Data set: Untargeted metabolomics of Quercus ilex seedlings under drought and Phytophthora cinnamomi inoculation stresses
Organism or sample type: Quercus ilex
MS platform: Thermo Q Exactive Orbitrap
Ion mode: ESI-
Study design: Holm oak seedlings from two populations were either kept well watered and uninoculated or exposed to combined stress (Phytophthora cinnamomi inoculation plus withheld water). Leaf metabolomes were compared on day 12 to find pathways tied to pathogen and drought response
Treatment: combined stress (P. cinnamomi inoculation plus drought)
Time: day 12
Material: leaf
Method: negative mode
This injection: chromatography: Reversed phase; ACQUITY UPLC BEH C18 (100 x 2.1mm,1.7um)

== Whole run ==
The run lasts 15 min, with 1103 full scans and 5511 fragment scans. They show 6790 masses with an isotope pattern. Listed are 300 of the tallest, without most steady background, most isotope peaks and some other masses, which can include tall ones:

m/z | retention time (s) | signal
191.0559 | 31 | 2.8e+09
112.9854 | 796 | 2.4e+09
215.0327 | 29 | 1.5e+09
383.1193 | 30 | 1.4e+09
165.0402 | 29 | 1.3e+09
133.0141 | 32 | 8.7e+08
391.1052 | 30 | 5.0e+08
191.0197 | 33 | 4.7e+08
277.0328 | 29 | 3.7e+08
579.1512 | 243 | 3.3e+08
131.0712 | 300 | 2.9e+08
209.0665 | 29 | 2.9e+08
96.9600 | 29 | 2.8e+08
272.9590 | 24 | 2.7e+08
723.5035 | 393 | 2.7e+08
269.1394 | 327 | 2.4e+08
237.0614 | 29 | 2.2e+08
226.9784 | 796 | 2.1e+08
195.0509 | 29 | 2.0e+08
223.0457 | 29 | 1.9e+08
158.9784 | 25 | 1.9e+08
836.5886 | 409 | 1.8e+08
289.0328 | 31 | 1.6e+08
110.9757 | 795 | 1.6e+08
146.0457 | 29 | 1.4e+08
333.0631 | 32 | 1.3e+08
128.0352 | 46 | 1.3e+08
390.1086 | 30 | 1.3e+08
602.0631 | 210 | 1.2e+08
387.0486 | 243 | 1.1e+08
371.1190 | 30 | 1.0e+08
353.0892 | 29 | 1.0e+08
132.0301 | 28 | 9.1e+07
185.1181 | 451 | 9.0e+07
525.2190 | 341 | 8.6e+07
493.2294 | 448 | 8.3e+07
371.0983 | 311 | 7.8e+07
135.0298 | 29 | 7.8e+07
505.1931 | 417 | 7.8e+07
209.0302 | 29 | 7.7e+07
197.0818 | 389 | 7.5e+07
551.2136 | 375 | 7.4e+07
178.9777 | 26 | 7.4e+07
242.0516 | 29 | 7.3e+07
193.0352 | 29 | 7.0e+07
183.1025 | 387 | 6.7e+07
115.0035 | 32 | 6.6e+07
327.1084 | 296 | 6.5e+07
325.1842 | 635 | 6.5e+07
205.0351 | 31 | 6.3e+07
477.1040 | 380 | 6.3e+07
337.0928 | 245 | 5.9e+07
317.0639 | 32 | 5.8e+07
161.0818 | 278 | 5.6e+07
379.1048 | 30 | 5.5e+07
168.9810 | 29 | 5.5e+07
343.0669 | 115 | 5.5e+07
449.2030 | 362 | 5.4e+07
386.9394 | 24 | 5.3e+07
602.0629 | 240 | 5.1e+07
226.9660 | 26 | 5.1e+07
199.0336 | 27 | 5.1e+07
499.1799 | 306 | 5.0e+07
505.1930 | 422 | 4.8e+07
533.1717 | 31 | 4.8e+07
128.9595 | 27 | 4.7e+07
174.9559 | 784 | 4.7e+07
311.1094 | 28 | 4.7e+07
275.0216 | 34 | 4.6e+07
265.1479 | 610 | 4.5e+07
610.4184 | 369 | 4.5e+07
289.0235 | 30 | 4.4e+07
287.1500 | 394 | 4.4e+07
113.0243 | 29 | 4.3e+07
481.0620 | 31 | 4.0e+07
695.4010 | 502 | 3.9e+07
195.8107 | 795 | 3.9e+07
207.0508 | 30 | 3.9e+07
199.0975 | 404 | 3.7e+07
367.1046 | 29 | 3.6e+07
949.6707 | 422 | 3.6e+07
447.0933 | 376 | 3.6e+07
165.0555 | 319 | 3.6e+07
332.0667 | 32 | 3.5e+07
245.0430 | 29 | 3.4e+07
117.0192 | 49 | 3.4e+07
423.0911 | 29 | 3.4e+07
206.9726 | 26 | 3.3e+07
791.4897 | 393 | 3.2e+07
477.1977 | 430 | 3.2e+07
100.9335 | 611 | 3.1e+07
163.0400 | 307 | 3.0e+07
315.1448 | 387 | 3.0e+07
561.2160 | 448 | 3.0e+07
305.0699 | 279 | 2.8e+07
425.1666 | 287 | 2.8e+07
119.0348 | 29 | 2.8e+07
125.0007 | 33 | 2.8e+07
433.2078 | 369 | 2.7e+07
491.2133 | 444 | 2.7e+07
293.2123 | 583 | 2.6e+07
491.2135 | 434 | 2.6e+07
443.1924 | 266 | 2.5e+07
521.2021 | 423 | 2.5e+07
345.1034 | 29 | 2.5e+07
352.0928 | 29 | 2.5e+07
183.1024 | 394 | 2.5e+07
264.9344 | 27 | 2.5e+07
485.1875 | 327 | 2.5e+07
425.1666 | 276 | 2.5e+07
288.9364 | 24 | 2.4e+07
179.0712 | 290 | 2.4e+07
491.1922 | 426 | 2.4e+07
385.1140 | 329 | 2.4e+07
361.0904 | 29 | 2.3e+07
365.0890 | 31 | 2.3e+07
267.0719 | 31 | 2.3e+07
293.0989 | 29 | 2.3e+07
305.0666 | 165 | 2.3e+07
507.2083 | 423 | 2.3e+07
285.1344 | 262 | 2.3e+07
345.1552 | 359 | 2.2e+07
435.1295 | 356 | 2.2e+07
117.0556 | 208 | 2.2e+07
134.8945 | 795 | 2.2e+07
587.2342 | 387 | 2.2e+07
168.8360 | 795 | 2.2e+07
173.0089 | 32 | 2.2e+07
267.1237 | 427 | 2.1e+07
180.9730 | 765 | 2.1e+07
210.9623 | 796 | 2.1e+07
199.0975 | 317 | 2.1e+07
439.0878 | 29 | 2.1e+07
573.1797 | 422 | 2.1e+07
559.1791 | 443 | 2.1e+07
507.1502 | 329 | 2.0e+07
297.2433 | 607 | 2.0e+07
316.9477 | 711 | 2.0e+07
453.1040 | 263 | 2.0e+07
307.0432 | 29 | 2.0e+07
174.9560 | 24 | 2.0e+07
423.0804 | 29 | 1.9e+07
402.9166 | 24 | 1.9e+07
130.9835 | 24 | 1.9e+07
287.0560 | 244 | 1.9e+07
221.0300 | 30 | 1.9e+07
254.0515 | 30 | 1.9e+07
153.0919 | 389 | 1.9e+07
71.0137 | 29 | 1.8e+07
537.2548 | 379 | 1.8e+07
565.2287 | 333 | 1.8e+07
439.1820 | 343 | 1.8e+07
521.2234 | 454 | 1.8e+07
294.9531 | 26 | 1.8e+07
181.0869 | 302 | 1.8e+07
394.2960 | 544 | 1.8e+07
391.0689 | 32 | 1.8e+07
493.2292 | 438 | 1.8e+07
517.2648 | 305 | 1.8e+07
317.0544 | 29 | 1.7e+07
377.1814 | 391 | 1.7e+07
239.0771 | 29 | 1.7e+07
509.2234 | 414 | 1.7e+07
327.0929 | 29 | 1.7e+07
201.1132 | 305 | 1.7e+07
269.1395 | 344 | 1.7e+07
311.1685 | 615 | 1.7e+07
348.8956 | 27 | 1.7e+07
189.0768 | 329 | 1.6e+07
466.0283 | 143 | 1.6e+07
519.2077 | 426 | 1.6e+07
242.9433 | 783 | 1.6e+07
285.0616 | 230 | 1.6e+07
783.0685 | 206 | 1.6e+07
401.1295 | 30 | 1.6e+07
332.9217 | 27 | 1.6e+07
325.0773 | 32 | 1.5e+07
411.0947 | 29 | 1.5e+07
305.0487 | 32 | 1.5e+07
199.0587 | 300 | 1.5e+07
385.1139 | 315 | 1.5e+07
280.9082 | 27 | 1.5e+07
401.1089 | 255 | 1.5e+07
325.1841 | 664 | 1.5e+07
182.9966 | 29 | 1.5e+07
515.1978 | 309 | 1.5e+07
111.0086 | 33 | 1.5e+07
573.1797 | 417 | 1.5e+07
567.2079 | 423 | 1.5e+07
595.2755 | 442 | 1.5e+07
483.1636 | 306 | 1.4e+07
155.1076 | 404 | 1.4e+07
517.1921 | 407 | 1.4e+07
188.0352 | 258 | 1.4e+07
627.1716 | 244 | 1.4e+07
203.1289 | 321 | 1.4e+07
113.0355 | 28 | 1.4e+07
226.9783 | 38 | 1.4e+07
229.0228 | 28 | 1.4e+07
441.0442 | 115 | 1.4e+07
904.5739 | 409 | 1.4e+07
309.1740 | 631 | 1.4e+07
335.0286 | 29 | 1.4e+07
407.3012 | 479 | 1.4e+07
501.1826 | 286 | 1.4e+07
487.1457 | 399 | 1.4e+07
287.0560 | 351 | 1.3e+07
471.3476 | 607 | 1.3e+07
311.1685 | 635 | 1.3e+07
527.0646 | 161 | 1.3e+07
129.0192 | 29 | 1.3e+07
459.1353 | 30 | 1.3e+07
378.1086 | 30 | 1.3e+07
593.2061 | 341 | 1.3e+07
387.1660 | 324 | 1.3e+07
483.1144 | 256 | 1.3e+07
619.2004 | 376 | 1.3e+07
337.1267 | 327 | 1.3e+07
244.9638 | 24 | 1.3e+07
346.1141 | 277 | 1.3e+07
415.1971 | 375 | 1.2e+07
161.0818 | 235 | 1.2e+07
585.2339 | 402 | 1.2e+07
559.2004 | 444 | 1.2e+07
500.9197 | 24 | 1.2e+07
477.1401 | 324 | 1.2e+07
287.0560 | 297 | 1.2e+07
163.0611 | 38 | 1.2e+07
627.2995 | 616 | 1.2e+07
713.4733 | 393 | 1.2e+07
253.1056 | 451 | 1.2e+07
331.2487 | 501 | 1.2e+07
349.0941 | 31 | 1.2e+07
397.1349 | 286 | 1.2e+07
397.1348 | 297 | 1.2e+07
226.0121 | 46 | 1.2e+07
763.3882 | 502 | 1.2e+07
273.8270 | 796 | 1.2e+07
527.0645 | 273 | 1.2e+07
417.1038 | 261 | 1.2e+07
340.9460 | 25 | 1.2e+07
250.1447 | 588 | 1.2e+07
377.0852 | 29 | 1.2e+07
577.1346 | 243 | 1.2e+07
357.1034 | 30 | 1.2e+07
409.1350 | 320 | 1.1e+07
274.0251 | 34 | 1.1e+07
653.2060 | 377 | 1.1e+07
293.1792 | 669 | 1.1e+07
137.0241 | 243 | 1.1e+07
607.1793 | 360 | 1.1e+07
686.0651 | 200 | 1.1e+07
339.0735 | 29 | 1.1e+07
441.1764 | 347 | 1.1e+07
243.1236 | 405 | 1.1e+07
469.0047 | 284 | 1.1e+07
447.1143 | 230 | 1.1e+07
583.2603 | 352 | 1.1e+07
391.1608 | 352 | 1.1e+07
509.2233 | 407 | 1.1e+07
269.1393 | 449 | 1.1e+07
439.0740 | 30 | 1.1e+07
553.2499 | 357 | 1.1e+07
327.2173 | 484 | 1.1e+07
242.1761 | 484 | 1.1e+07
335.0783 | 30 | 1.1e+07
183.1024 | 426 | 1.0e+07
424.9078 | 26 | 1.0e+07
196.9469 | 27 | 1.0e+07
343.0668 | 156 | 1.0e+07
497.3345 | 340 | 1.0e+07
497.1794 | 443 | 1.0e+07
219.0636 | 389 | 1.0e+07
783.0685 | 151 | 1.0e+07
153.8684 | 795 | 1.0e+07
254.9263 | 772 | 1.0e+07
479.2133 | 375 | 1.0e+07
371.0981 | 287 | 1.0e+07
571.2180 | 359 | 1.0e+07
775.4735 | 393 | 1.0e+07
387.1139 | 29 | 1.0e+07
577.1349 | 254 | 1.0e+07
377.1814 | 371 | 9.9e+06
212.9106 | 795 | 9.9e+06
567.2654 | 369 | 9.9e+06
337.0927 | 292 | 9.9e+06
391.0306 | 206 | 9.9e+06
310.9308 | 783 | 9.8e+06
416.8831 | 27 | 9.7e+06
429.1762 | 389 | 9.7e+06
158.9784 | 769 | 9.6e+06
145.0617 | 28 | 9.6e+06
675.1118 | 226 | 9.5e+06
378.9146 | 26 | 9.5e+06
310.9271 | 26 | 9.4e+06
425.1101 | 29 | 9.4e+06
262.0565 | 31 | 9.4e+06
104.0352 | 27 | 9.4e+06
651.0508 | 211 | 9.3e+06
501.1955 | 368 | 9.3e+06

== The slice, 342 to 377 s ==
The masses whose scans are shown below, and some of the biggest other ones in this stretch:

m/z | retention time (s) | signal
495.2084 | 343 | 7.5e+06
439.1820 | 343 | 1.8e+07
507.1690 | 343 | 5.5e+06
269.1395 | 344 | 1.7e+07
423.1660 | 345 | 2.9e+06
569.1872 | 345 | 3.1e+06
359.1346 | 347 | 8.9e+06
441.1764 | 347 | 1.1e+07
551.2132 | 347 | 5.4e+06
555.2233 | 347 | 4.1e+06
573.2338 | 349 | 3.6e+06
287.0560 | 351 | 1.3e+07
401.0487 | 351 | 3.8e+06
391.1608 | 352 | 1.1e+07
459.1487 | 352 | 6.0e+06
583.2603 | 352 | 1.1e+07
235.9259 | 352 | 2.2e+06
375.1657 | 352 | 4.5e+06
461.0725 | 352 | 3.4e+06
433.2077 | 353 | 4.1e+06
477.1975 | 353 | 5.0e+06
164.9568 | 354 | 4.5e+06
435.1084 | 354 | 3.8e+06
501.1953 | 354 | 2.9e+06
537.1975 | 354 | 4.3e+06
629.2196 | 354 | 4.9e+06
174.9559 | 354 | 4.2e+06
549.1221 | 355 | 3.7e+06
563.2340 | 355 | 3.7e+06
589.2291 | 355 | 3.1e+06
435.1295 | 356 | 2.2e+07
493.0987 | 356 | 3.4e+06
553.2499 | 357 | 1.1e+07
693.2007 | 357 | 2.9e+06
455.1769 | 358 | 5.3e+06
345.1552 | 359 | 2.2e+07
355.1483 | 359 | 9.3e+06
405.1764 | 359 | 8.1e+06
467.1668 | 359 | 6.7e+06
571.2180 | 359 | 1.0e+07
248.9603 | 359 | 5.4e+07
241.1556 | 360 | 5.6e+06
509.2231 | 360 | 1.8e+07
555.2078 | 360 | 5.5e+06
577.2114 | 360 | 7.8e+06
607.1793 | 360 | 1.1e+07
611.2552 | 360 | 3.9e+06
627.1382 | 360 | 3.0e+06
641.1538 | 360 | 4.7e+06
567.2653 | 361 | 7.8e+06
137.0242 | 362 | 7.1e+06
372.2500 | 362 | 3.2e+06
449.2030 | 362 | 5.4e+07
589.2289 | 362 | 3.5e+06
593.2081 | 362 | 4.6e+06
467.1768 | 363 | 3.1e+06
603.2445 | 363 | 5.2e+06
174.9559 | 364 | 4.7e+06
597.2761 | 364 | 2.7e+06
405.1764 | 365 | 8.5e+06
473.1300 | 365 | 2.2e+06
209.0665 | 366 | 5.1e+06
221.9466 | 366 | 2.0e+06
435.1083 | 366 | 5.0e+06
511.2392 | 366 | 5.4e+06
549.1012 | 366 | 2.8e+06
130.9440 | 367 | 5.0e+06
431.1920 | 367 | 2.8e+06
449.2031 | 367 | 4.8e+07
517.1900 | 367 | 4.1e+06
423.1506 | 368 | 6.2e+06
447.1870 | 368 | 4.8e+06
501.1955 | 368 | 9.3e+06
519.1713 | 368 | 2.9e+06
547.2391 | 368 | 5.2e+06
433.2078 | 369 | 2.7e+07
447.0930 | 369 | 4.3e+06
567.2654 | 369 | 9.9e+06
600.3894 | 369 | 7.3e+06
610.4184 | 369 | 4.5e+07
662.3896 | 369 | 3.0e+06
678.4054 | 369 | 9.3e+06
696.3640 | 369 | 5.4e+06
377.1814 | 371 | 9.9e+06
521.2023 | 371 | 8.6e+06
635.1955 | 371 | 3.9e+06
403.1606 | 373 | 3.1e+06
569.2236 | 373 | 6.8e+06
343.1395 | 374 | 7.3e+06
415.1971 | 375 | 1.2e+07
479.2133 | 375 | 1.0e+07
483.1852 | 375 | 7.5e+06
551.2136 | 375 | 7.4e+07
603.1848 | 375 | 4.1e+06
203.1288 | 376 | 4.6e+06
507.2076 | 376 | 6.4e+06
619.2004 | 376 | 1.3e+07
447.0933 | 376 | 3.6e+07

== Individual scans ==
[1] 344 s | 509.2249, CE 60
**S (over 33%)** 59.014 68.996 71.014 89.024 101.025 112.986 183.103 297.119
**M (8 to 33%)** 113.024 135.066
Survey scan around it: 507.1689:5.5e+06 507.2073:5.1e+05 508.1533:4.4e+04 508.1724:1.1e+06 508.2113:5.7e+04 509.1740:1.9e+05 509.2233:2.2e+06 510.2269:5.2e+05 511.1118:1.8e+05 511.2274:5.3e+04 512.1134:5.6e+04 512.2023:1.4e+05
Composition C22H37O13-; not identified further.
Peak assignments: m/z 59.014 C2H3O2-; m/z 71.014 C3H3O2-; m/z 89.024 C3H5O3-; m/z 101.025 C4H5O3-; m/z 113.024 C5H5O3-; m/z 135.066 C5H11O4-; m/z 183.103 C10H15O3-; m/z 297.119 C11H21O9-

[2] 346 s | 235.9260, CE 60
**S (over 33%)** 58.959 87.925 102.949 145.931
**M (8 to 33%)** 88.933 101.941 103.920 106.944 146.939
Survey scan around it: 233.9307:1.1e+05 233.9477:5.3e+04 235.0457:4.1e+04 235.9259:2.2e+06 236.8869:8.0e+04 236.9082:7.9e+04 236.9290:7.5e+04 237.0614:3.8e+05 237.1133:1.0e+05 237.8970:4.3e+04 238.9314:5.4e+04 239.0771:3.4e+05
Likely inorganic or metal-containing ion.

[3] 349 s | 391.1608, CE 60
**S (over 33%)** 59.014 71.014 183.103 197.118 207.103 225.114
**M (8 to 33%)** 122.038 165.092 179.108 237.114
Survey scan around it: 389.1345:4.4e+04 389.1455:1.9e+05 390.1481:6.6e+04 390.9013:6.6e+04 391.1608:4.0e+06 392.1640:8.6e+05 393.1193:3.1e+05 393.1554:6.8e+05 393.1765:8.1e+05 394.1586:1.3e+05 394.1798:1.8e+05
Composition C17H27O10-; not identified further.
Peak assignments: m/z 59.014 C2H3O2-; m/z 71.014 C3H3O2-; m/z 122.038 C7H6O2-•; m/z 165.092 C10H13O2-; m/z 179.108 C11H15O2-; m/z 183.103 C10H15O3-; m/z 197.118 C11H17O3-; m/z 207.103 C12H15O3-; m/z 225.114 C12H17O4-; m/z 237.114 C13H17O4-

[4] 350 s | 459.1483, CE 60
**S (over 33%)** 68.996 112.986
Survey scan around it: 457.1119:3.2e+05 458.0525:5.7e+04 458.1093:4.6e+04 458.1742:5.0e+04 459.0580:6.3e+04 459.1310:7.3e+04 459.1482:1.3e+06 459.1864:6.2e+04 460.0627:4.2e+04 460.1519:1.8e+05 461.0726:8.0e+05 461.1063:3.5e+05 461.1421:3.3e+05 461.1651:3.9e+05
Composition C18H28NaO12-; not identified further. This ion alone may not settle the call.
Peak assignments: m/z 68.996 CH2NaO2-; m/z 112.986 C2H2NaO4-

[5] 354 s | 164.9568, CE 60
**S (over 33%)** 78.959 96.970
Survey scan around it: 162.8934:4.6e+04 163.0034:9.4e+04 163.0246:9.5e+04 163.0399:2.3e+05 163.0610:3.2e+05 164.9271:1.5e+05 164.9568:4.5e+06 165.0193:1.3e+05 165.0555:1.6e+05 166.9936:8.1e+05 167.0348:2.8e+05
[M+Na-2H]- of CH5O6P; a weak lead is dihydroxymethyl dihydrogen phosphate, O=P(O)(O)OC(O)O or something close to it. This ion alone may not settle the call.
Peak assignments: m/z 78.959 O3P- loss of CH3NaO3; m/z 96.970 H2O4P- loss of CHNaO2

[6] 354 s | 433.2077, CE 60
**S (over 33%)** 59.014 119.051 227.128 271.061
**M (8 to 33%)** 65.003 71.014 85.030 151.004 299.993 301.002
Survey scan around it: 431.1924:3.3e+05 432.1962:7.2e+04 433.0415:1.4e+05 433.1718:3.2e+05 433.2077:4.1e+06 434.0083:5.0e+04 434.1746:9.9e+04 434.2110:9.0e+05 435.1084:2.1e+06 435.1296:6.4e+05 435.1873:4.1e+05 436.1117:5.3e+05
Tentative composition C20H33O10-.
Peak assignments: m/z 59.014 C2H3O2-; m/z 65.003 C4HO-; m/z 71.014 C3H3O2-; m/z 85.030 C4H5O2-; m/z 119.051 C8H7O-; m/z 227.128 C12H19O4-

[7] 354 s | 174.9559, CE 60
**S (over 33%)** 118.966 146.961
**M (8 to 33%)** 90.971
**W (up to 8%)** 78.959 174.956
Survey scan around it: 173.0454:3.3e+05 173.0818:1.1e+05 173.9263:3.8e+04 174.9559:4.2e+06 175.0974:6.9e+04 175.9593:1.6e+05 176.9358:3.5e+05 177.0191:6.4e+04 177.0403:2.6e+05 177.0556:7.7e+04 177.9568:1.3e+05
Likely calcium adduct ion: CaC3H3O6-.

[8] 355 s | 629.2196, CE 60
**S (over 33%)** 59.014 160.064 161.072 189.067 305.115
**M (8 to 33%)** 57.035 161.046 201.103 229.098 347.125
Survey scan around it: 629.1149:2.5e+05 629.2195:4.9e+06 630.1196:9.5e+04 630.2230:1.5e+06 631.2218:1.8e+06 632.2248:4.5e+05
Formula candidates: C27H37N2O15-, score 0.78. The first would be C27H38N2O15 as [M-H]-. If C27H37N2O15-: assigned product ions: 347.125 C17H19N2O6-, 305.115 C15H17N2O5-, 229.098 C13H13N2O2-, 201.103 C12H13N2O-, 189.067 C10H9N2O2-, 161.072 C9H9N2O-, 161.046 C6H9O5-, 59.014 C2H3O2-, 57.035 C3H5O-. Precursor loses C12H20O10 to 305.115.

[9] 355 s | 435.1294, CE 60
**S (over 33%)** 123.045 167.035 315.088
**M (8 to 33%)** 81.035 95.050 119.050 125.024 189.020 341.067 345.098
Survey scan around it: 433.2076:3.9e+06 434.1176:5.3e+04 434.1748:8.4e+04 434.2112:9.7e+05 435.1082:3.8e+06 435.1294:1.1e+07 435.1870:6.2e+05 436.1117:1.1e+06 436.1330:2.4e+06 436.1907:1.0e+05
Neutral formula C21H24O10 ([M-H]-); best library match Nothofagin, SMILES c1(C(=O)CCc2ccc(O)cc2)c(O)cc(O)c(C2OC(CO)C(O)C(O)C2O)c1O. Belongs to Phenylpropanoids and polyketides / Linear 1,3-diarylpropanoids.
Peak assignments: m/z 81.035 C5H5O-; m/z 95.050 C6H7O-; m/z 119.050 C8H7O- (piece *CCc1ccc(O)cc1); m/z 123.045 C7H7O2-; m/z 125.024 C6H5O3-; m/z 167.035 C8H7O4-; m/z 315.088 C17H15O6-; m/z 345.098 C18H17O7- loss of C3H6O3

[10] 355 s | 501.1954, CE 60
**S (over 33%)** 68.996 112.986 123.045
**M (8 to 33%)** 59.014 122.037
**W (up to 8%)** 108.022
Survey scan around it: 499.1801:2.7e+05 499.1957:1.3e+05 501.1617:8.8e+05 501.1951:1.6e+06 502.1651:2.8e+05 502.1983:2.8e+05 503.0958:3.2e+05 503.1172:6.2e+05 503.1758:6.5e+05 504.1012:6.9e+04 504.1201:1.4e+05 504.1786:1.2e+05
Tentative composition C21H34NaO12-. This ion alone may not settle the call.
Peak assignments: m/z 59.014 C2H3O2-; m/z 68.996 CH2NaO2-; m/z 112.986 C2H2NaO4-; m/z 122.037 C7H6O2-•; m/z 123.045 C7H7O2-

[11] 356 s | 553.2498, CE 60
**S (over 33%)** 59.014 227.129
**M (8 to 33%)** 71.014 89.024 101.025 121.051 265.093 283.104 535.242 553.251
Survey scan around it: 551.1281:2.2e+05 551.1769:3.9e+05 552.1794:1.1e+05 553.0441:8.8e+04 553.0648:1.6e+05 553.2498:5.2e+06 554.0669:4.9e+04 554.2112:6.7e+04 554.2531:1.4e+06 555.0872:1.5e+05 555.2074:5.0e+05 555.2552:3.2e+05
Composition C24H41O14-; not identified further.
Peak assignments: m/z 59.014 C2H3O2-; m/z 71.014 C3H3O2-; m/z 89.024 C3H5O3-; m/z 101.025 C4H5O3-; m/z 121.051 C4H9O4-; m/z 227.129 C12H19O4-; m/z 265.093 C10H17O8-; m/z 283.104 C10H19O9-; m/z 553.251 precursor

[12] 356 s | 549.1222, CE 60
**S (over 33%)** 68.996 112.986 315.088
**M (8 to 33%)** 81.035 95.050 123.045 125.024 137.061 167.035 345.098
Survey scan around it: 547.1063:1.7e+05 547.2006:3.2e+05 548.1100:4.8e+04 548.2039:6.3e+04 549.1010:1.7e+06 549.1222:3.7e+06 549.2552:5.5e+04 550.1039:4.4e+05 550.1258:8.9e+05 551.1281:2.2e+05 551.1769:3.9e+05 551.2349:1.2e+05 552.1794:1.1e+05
Appears at about the same time as scan 9, and together they fit one molecule, C21H24O10, as [M-H]- there and [M+CF3COO]- here. The ion is then C23H24F3O12-.
Peak assignments: m/z 68.996 CF3-; m/z 81.035 C5H5O-; m/z 95.050 C6H7O-; m/z 112.986 C2F3O2-; m/z 123.045 C7H7O2-; m/z 125.024 C6H5O3-; m/z 137.061 C8H9O2-; m/z 345.098 C18H17O7-

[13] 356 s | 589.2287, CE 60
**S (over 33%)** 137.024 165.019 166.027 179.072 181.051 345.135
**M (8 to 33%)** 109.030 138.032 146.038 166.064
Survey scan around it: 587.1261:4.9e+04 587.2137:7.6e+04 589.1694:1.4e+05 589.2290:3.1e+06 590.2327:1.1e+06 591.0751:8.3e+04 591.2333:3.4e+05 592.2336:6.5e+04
Tentative composition C30H37O12-.
Peak assignments: m/z 109.030 C6H5O2-; m/z 137.024 C7H5O3-; m/z 138.032 C7H6O3-•; m/z 146.038 C9H6O2-•; m/z 165.019 C8H5O4-; m/z 166.027 C8H6O4-•; m/z 166.064 C9H10O3-•; m/z 179.072 C10H11O3-; m/z 181.051 C9H9O4-; m/z 345.135 C19H21O6-

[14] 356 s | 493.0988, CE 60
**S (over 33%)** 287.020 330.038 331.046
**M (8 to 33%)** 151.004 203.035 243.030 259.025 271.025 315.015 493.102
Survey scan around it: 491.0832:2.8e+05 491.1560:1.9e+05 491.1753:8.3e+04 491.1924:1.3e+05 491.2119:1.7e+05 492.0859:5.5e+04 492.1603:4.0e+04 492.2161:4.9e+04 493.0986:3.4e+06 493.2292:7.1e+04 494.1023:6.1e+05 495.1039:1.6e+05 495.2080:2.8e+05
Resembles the [M-H]- spectrum of Myricetin-3-O-galactoside (O=c1c(OC2OC(CO)C(O)C(O)C2O)c(-c2cc(O)c(O)c(O)c2)oc2cc(O)cc(O)c12, m/z 479.0831); the precursor differs by +CH2. Ion C22H21O13-, neutral C22H22O13. The scaffold is a hypothesis.
Peak assignments: m/z 203.035 C11H7O4-; m/z 243.030 C13H7O5-; m/z 259.025 C13H7O6-; m/z 330.038 C16H10O8-•; m/z 331.046 C16H11O8-; m/z 493.102 precursor

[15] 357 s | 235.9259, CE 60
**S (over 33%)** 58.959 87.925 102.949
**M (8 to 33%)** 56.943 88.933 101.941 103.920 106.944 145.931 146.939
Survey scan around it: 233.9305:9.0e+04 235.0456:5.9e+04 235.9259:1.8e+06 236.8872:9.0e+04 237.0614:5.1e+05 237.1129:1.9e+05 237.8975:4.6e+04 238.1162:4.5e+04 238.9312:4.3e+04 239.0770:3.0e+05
Likely inorganic or metal-containing ion.

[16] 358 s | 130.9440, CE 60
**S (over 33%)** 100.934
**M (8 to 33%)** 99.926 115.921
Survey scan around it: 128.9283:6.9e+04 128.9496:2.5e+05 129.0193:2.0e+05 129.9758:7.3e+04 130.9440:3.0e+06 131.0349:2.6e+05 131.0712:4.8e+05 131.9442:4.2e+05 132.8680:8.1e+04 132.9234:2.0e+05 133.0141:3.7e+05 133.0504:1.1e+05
Likely inorganic or metal-containing ion.

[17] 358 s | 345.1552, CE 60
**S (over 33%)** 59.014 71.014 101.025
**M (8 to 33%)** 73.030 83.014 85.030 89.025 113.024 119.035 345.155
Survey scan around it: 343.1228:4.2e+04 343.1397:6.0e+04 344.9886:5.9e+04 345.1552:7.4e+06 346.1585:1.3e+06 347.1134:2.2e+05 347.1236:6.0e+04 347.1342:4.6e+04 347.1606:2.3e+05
Likely formula C16H26O8 ([M-H]-, ion C16H25O8-).
Peak assignments: m/z 59.014 C2H3O2-; m/z 71.014 C3H3O2-; m/z 73.030 C3H5O2-; m/z 83.014 C4H3O2-; m/z 85.030 C4H5O2-; m/z 89.025 C3H5O3-; m/z 101.025 C4H5O3-; m/z 113.024 C5H5O3-; m/z 119.035 C4H7O4-; m/z 345.155 precursor

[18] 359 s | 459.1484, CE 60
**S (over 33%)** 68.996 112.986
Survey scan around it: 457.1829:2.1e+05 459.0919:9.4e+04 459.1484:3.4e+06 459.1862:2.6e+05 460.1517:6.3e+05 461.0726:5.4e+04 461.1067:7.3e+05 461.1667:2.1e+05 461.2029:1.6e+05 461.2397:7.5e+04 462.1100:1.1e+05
Tentative composition C18H28NaO12-. This ion alone may not settle the call.
Peak assignments: m/z 68.996 CH2NaO2-; m/z 112.986 C2H2NaO4-

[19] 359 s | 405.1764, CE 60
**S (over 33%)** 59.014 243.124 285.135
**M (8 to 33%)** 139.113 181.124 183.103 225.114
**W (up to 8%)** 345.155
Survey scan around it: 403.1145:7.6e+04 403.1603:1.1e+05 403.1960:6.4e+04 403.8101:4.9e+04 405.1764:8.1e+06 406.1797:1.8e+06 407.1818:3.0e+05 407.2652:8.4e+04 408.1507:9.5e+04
Likely formula C18H30O10 ([M-H]-, ion C18H29O10-).
Peak assignments: m/z 59.014 C2H3O2-; m/z 139.113 C9H15O-; m/z 181.124 C11H17O2-; m/z 183.103 C10H15O3-; m/z 225.114 C12H17O4-; m/z 243.124 C12H19O5-; m/z 285.135 C14H21O6-

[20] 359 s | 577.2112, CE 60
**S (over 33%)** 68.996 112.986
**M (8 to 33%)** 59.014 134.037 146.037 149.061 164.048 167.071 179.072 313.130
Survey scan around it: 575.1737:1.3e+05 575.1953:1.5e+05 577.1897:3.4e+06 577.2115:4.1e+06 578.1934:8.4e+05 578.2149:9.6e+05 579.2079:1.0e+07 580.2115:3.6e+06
Composition C23H38NaO15-; not identified further. This ion alone may not settle the call.
Peak assignments: m/z 59.014 C2H3O2-; m/z 68.996 CH2NaO2-; m/z 112.986 C2H2NaO4-; m/z 134.037 C8H6O2-•; m/z 146.037 C9H6O2-•; m/z 149.061 C9H9O2-; m/z 167.071 C9H11O3-; m/z 179.072 C10H11O3-; m/z 313.130 C15H21O7-

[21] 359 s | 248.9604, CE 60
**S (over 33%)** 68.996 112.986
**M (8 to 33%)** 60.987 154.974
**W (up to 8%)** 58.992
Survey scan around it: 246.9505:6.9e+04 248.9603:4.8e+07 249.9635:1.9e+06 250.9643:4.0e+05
Likely inorganic or metal-containing ion.

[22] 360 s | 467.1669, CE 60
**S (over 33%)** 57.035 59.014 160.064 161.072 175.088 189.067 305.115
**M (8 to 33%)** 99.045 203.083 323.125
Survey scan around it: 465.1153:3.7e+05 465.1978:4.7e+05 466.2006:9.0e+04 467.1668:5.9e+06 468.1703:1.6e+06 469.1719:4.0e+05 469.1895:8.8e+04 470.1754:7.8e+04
Tentative composition C21H27N2O10-.
Peak assignments: m/z 57.035 C3H5O-; m/z 59.014 C2H3O2-; m/z 99.045 C5H7O2-; m/z 160.064 C9H8N2O-•; m/z 161.072 C9H9N2O-; m/z 175.088 C10H11N2O-; m/z 189.067 C10H9N2O2-; m/z 203.083 C11H11N2O2-; m/z 305.115 C15H17N2O5-; m/z 323.125 C15H19N2O6-

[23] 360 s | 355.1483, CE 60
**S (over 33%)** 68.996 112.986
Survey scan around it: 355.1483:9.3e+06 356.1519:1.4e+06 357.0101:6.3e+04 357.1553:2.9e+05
Likely formula C12H22N2O3 ([M+CF3COO]-, ion C14H22F3N2O5-). This ion alone may not settle the call.
Peak assignments: m/z 68.996 CF3-; m/z 112.986 C2F3O2-

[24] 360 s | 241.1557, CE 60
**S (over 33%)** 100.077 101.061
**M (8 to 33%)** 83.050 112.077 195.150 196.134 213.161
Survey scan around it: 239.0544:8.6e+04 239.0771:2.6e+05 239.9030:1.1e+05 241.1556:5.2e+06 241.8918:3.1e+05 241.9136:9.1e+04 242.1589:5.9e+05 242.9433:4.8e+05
Comes out with scan 23, and together they fit one molecule, C12H22N2O3, as [M+CF3COO]- there and [M-H]- here. The ion is then C12H21N2O3-.
Peak assignments: m/z 83.050 C5H7O-; m/z 100.077 C5H10NO-; m/z 101.061 C5H9O2-; m/z 112.077 C6H10NO-; m/z 195.150 C11H19N2O- loss of CH2O2; m/z 196.134 C11H18NO2- loss of CH3NO; m/z 213.161 C11H21N2O2- loss of CO

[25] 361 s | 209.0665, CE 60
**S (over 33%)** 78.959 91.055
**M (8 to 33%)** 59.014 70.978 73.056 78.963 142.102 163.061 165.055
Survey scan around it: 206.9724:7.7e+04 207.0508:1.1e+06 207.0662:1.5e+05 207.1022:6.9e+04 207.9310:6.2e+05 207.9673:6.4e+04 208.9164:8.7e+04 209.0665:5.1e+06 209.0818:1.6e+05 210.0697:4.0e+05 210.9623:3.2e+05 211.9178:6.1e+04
Composition C7H13O7-; not identified further. Much of the strong signal is not assigned to this ion.

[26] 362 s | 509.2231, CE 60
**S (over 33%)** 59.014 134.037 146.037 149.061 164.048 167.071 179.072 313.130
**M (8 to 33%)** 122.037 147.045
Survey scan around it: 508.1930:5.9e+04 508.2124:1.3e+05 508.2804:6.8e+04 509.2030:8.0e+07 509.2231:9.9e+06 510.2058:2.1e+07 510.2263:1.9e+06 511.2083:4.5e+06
Composition C22H37O13-; not identified further. This scan alone may not settle the call. The spectrum may be mixed.
Peak assignments: m/z 59.014 C2H3O2-; m/z 122.037 C7H6O2-•; m/z 134.037 C8H6O2-•; m/z 146.037 C9H6O2-•; m/z 147.045 C9H7O2-; m/z 149.061 C9H9O2-; m/z 164.048 C9H8O3-•; m/z 167.071 C9H11O3-; m/z 179.072 C10H11O3-; m/z 313.130 C15H21O7-

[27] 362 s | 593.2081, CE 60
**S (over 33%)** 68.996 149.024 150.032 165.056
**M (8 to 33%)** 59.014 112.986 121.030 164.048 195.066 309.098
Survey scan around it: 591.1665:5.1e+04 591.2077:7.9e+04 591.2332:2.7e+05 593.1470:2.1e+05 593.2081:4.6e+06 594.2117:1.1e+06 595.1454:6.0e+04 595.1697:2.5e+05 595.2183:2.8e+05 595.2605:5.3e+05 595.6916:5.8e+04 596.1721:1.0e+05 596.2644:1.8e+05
Tentative composition C25H37O16-.
Peak assignments: m/z 59.014 C2H3O2-; m/z 121.030 C7H5O2-; m/z 149.024 C8H5O3-; m/z 150.032 C8H6O3-•; m/z 164.048 C9H8O3-•; m/z 165.056 C9H9O3-; m/z 195.066 C10H11O4-; m/z 309.098 C15H17O7-

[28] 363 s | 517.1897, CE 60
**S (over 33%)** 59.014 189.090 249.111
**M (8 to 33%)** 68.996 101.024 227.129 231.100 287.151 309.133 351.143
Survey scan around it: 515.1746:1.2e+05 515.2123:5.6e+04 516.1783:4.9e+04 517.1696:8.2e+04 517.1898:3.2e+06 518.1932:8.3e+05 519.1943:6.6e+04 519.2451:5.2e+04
Likely formula C20H34O11 ([M-H+HCOONa]-, ion C21H34NaO13-). This ion alone may not settle the call.
Peak assignments: m/z 59.014 C2H3O2-; m/z 68.996 CH2NaO2-; m/z 101.024 C4H5O3-; m/z 189.090 C10H14NaO2-; m/z 227.129 C12H19O4-; m/z 231.100 C12H16NaO3-; m/z 249.111 C12H18NaO4-; m/z 287.151 C14H23O6-; m/z 309.133 C14H22NaO6-; m/z 351.143 C16H24NaO7-

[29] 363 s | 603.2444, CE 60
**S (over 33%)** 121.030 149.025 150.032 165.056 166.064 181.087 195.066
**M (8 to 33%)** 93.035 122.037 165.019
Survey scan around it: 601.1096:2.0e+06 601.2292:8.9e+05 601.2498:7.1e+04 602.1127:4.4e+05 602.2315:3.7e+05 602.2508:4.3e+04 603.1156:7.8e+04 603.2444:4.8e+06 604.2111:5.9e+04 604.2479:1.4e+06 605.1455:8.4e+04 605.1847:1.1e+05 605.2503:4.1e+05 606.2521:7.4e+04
Likely formula C31H40O12 ([M-H]-, ion C31H39O12-). Class: Dibenzylbutane lignans.
Ranked candidates for C31H40O12 [M-H]-: COc1cc(C(O)C(CO)Oc2ccc(C(O)C(CO)Oc3c(OC)cc(CCCO)cc3OC)cc2OC)ccc1O (0.18); COc1cc(C(O)C(CO)Oc2c(OC)cc(C(O)C(CO)Oc3ccc(CCCO)cc3OC)cc2OC)ccc1O (in silico) (0.11); none of these (0.71)
Peak assignments: m/z 93.035 C6H5O-; m/z 121.030 C7H5O2-; m/z 122.037 C7H6O2-•; m/z 149.025 C8H5O3-; m/z 150.032 C8H6O3-•; m/z 165.019 C8H5O4-; m/z 165.056 C9H9O3-; m/z 166.064 C9H10O3-•; m/z 181.087 C10H13O3-; m/z 195.066 C10H11O4-

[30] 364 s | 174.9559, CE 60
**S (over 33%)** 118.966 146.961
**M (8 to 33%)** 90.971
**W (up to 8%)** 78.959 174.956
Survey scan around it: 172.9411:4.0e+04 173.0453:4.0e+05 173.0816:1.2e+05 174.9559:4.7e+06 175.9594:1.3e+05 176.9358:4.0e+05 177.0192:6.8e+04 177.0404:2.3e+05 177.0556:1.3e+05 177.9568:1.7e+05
Likely calcium adduct ion: CaC3H3O6-.

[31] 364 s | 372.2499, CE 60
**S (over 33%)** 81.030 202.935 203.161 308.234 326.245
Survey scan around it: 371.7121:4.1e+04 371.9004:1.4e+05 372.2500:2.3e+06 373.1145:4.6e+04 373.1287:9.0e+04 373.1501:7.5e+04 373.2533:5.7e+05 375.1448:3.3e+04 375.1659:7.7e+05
Tentative composition C18H34N3O5-.
Peak assignments: m/z 308.234 C17H30N3O2- loss of CH2O2 + H2O; m/z 326.245 C17H32N3O3- loss of CH2O2

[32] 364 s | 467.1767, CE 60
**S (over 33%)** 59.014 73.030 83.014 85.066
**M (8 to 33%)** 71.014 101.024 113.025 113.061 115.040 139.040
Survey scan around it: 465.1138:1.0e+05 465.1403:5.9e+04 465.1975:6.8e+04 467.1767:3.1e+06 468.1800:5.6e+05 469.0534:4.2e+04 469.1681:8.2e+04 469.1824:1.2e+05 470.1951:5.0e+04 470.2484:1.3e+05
Composition C19H31O13-; not identified further.
Peak assignments: m/z 59.014 C2H3O2-; m/z 71.014 C3H3O2-; m/z 73.030 C3H5O2-; m/z 83.014 C4H3O2-; m/z 85.066 C5H9O-; m/z 101.024 C4H5O3-; m/z 113.025 C5H5O3-; m/z 113.061 C6H9O2-; m/z 115.040 C5H7O3-; m/z 139.040 C7H7O3-

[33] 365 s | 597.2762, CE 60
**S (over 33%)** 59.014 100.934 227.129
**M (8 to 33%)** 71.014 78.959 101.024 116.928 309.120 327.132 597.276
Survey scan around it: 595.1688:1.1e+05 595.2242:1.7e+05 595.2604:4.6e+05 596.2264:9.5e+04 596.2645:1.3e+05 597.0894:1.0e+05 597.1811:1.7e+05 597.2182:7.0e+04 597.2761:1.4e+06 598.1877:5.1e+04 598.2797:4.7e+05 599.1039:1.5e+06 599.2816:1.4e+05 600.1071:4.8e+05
Tentative composition C26H45O15-.
Peak assignments: m/z 59.014 C2H3O2-; m/z 71.014 C3H3O2-; m/z 101.024 C4H5O3-; m/z 227.129 C12H19O4-; m/z 309.120 C12H21O9-; m/z 597.276 precursor

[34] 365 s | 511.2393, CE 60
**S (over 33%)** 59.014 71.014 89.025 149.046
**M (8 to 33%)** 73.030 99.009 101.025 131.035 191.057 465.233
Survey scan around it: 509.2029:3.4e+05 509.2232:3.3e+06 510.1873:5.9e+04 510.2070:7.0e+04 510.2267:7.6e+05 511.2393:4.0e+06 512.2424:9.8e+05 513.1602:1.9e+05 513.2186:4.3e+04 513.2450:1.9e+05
Composition C22H39O13-; not identified further.
Peak assignments: m/z 59.014 C2H3O2-; m/z 71.014 C3H3O2-; m/z 73.030 C3H5O2-; m/z 89.025 C3H5O3-; m/z 99.009 C4H3O3-; m/z 101.025 C4H5O3-; m/z 131.035 C5H7O4-; m/z 149.046 C5H9O5-; m/z 191.057 C7H11O6-; m/z 465.233 C21H37O11- loss of CH2O2

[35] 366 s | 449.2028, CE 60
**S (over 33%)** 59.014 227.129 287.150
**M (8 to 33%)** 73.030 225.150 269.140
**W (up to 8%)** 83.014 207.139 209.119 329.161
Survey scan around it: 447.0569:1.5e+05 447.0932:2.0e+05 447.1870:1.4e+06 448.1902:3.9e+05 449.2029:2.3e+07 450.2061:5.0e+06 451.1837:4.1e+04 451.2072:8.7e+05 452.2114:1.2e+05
Appears at about the same time as scan 28, and together they fit one molecule, C20H34O11, as [M-H+HCOONa]- there and [M-H]- here. The ion is then C20H33O11-.
Peak assignments: m/z 59.014 C2H3O2-; m/z 73.030 C3H5O2-; m/z 83.014 C4H3O2-; m/z 207.139 C13H19O2-; m/z 209.119 C12H17O3-; m/z 225.150 C13H21O3-; m/z 227.129 C12H19O4-; m/z 269.140 C14H21O5-; m/z 287.150 C14H23O6-; m/z 329.161 C16H25O7-

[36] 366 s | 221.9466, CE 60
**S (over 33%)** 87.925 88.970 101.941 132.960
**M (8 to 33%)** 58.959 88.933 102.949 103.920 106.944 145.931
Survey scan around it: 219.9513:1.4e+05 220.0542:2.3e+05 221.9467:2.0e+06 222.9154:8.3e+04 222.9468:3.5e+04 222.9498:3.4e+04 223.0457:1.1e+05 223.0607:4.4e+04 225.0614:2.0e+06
Likely inorganic or metal-containing ion.

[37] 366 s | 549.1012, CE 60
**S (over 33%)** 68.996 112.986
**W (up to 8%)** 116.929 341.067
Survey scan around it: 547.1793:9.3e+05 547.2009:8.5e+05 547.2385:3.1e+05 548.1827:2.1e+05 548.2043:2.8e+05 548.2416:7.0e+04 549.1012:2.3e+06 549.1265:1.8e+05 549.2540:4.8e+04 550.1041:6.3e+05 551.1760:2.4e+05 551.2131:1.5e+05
Composition C26H20F3O10-; not identified further. This ion alone may not settle the call.
Peak assignments: m/z 68.996 CF3-; m/z 112.986 C2F3O2-

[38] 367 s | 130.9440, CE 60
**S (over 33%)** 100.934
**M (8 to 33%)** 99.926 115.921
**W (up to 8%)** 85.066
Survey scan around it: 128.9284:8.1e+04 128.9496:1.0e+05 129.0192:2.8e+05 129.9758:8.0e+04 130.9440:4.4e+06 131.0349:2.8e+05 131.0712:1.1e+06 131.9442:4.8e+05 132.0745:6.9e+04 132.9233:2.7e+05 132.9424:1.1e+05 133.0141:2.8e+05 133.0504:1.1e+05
Likely inorganic or metal-containing ion.

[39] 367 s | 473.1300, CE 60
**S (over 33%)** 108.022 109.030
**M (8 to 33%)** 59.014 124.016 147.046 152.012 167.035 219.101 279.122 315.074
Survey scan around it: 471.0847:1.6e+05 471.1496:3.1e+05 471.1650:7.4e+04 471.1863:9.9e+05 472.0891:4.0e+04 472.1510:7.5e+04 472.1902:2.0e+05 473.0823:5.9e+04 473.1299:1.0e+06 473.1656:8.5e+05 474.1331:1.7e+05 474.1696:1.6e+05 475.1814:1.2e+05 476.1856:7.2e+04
Likely formula C20H26O13 ([M-H]-, ion C20H25O13-). This scan alone may not settle the call.
Peak assignments: m/z 59.014 C2H3O2-; m/z 108.022 C6H4O2-•; m/z 109.030 C6H5O2-; m/z 124.016 C6H4O3-•; m/z 147.046 C9H7O2-; m/z 152.012 C7H4O4-•; m/z 167.035 C8H7O4-

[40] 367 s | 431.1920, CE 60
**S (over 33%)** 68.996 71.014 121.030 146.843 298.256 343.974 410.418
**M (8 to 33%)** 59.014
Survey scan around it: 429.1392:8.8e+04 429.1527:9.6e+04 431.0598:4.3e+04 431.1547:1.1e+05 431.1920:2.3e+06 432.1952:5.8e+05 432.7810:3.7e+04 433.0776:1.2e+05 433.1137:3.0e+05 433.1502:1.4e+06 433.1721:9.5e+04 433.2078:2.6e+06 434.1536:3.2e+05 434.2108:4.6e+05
Tentative composition C20H31O10-. This scan alone may not settle the call. Much of the strong signal is not assigned to this ion.

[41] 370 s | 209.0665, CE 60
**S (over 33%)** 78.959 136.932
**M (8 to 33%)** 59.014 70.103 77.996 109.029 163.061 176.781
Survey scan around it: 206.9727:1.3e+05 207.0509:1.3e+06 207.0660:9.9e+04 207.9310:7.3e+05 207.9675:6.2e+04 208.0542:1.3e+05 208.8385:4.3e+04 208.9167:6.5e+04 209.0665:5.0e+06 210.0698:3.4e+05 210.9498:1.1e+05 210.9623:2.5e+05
Composition C7H13O7-; not identified further. Much of the strong signal is not assigned to this ion.

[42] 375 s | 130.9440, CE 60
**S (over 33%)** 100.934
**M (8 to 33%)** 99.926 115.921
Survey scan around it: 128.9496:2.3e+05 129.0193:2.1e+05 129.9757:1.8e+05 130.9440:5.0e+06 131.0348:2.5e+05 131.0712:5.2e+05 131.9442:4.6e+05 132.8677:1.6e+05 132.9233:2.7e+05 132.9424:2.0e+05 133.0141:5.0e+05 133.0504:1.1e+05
Likely inorganic or metal-containing ion.

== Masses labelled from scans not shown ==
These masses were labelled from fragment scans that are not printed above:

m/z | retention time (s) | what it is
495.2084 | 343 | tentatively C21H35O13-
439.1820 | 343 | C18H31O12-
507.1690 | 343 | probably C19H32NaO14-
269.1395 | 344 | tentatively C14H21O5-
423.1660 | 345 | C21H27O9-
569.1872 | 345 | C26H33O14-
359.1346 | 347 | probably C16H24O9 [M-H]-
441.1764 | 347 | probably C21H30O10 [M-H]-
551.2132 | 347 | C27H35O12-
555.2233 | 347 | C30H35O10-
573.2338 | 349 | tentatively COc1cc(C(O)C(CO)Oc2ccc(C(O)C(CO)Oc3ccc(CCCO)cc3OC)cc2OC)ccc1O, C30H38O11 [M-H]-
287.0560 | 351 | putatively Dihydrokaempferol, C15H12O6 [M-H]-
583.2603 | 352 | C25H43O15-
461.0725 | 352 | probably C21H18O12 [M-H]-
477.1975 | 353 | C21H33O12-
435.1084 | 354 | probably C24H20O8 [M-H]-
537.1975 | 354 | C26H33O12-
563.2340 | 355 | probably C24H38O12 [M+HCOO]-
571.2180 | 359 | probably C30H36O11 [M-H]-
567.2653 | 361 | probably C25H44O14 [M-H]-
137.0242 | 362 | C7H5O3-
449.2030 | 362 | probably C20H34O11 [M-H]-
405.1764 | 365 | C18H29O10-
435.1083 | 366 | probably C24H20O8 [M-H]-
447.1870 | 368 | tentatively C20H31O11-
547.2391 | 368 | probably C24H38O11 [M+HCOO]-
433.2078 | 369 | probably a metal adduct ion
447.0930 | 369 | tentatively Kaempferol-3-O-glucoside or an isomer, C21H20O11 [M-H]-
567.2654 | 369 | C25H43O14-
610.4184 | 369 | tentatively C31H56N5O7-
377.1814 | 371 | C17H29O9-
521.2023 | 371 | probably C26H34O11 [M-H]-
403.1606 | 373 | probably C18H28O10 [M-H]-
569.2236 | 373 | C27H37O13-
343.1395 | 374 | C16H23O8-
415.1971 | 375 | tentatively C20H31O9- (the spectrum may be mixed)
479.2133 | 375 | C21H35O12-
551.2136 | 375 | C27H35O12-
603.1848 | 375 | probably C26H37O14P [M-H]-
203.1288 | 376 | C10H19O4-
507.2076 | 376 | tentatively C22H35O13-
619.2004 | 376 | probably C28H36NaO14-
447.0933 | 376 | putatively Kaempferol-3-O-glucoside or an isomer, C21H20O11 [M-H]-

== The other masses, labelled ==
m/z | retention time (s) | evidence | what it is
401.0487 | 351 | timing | probably [M+CF3COO]- of the molecule that gives 287.0560 (putatively Dihydrokaempferol)
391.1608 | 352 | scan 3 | C17H27O10-
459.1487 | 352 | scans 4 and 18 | probably C18H28NaO12-
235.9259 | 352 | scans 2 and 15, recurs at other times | probably an inorganic or metal-containing ion (perhaps background, or a peak's tail)
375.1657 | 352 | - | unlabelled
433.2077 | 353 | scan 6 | tentatively C20H33O10-
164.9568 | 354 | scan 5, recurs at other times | tentatively dihydroxymethyl dihydrogen phosphate or an isomer, CH5O6P [M+Na-2H]- (perhaps background, or a peak's tail)
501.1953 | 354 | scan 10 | tentatively C21H34NaO12-
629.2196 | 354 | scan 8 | unlabelled
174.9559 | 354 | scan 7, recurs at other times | probably a calcium adduct ion (perhaps background, or a peak's tail)
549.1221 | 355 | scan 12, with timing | probably [M+CF3COO]- of the molecule that gives 435.1295 (putatively Nothofagin)
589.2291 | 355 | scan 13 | tentatively C30H37O12-
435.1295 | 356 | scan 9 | putatively Nothofagin, C21H24O10 [M-H]-
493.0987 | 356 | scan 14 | probably C22H22O13 [M-H]-
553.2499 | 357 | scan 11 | C24H41O14-
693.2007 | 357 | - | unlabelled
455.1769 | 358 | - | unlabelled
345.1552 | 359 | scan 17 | probably C16H26O8 [M-H]-
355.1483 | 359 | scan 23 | probably C12H22N2O3 [M+CF3COO]-
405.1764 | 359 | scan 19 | probably C18H30O10 [M-H]-
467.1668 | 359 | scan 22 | tentatively C21H27N2O10-
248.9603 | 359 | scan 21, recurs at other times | probably an inorganic or metal-containing ion (perhaps background, or a peak's tail)
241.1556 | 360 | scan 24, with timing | probably [M-H]- of the molecule that gives 355.1483 (C12H22N2O3)
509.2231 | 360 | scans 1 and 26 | C22H37O13-
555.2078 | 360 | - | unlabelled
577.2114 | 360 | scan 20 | probably C23H38NaO15-
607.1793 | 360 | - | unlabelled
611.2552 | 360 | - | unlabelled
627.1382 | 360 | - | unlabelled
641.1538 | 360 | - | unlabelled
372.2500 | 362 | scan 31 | tentatively C18H34N3O5-
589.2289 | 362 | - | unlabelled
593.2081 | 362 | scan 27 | tentatively C25H37O16-
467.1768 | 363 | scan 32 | C19H31O13-
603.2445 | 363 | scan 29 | probably C31H40O12 [M-H]-
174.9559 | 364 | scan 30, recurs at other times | probably a calcium adduct ion (perhaps background, or a peak's tail)
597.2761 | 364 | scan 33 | tentatively C26H45O15-
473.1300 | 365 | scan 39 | probably C20H26O13 [M-H]-
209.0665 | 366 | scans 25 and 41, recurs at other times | probably C7H13O7- (the spectrum may be mixed) (perhaps background, or a peak's tail)
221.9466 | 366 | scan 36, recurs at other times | probably an inorganic or metal-containing ion (perhaps background, or a peak's tail)
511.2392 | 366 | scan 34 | C22H39O13-
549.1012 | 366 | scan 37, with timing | probably [M+CF3COO]- of the molecule that gives 435.1083 (C24H20O8)
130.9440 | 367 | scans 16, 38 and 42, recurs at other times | probably an inorganic or metal-containing ion (perhaps background, or a peak's tail)
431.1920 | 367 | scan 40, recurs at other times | tentatively C20H31O10- (the spectrum may be mixed) (perhaps background, or a peak's tail)
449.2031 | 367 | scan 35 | probably C20H34O11 [M-H]-
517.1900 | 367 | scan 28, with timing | probably [M-H+HCOONa]- of the molecule that gives 449.2031 (C20H34O11)
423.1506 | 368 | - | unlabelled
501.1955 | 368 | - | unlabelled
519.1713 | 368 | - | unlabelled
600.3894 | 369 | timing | probably [M+Cl]- of the molecule that gives 610.4184 (tentatively C30H55N5O5)
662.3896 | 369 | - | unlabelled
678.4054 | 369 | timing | probably [M+HCOO+HCOONa]- of the molecule that gives 610.4184 (tentatively C30H55N5O5)
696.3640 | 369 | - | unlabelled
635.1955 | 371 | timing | probably [M+CF3COO]- of the molecule that gives 521.2023 (C26H34O11)
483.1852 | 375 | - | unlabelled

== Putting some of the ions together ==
- At 351 s, 2 masses probably come from one molecule, putatively Dihydrokaempferol (C15H12O6): 287.0560 [M-H]- and 401.0487 [M+CF3COO]-.
- At 356 s, 2 masses probably come from one molecule, putatively Nothofagin (C21H24O10): 435.1295 [M-H]- and 549.1221 [M+CF3COO]-.
- At 359 s, 2 masses probably come from one molecule, C12H22N2O3: 355.1483 [M+CF3COO]- and 241.1556 [M-H]-.
- At 366 s, 2 masses probably come from one molecule, C24H20O8: 435.1083 [M-H]- and 549.1012 [M+CF3COO]-.
- At 367 s, 2 masses probably come from one molecule, C20H34O11: 449.2031 [M-H]- and 517.1900 [M-H+HCOONa]-.
- At 369 s, 3 masses probably come from one molecule, C30H55N5O5: 610.4184 [M+HCOO]-, 600.3894 [M+Cl]- and 678.4054 [M+HCOO+HCOONa]-.
- At 371 s, 2 masses probably come from one molecule, C26H34O11: 521.2023 [M-H]- and 635.1955 [M+CF3COO]-.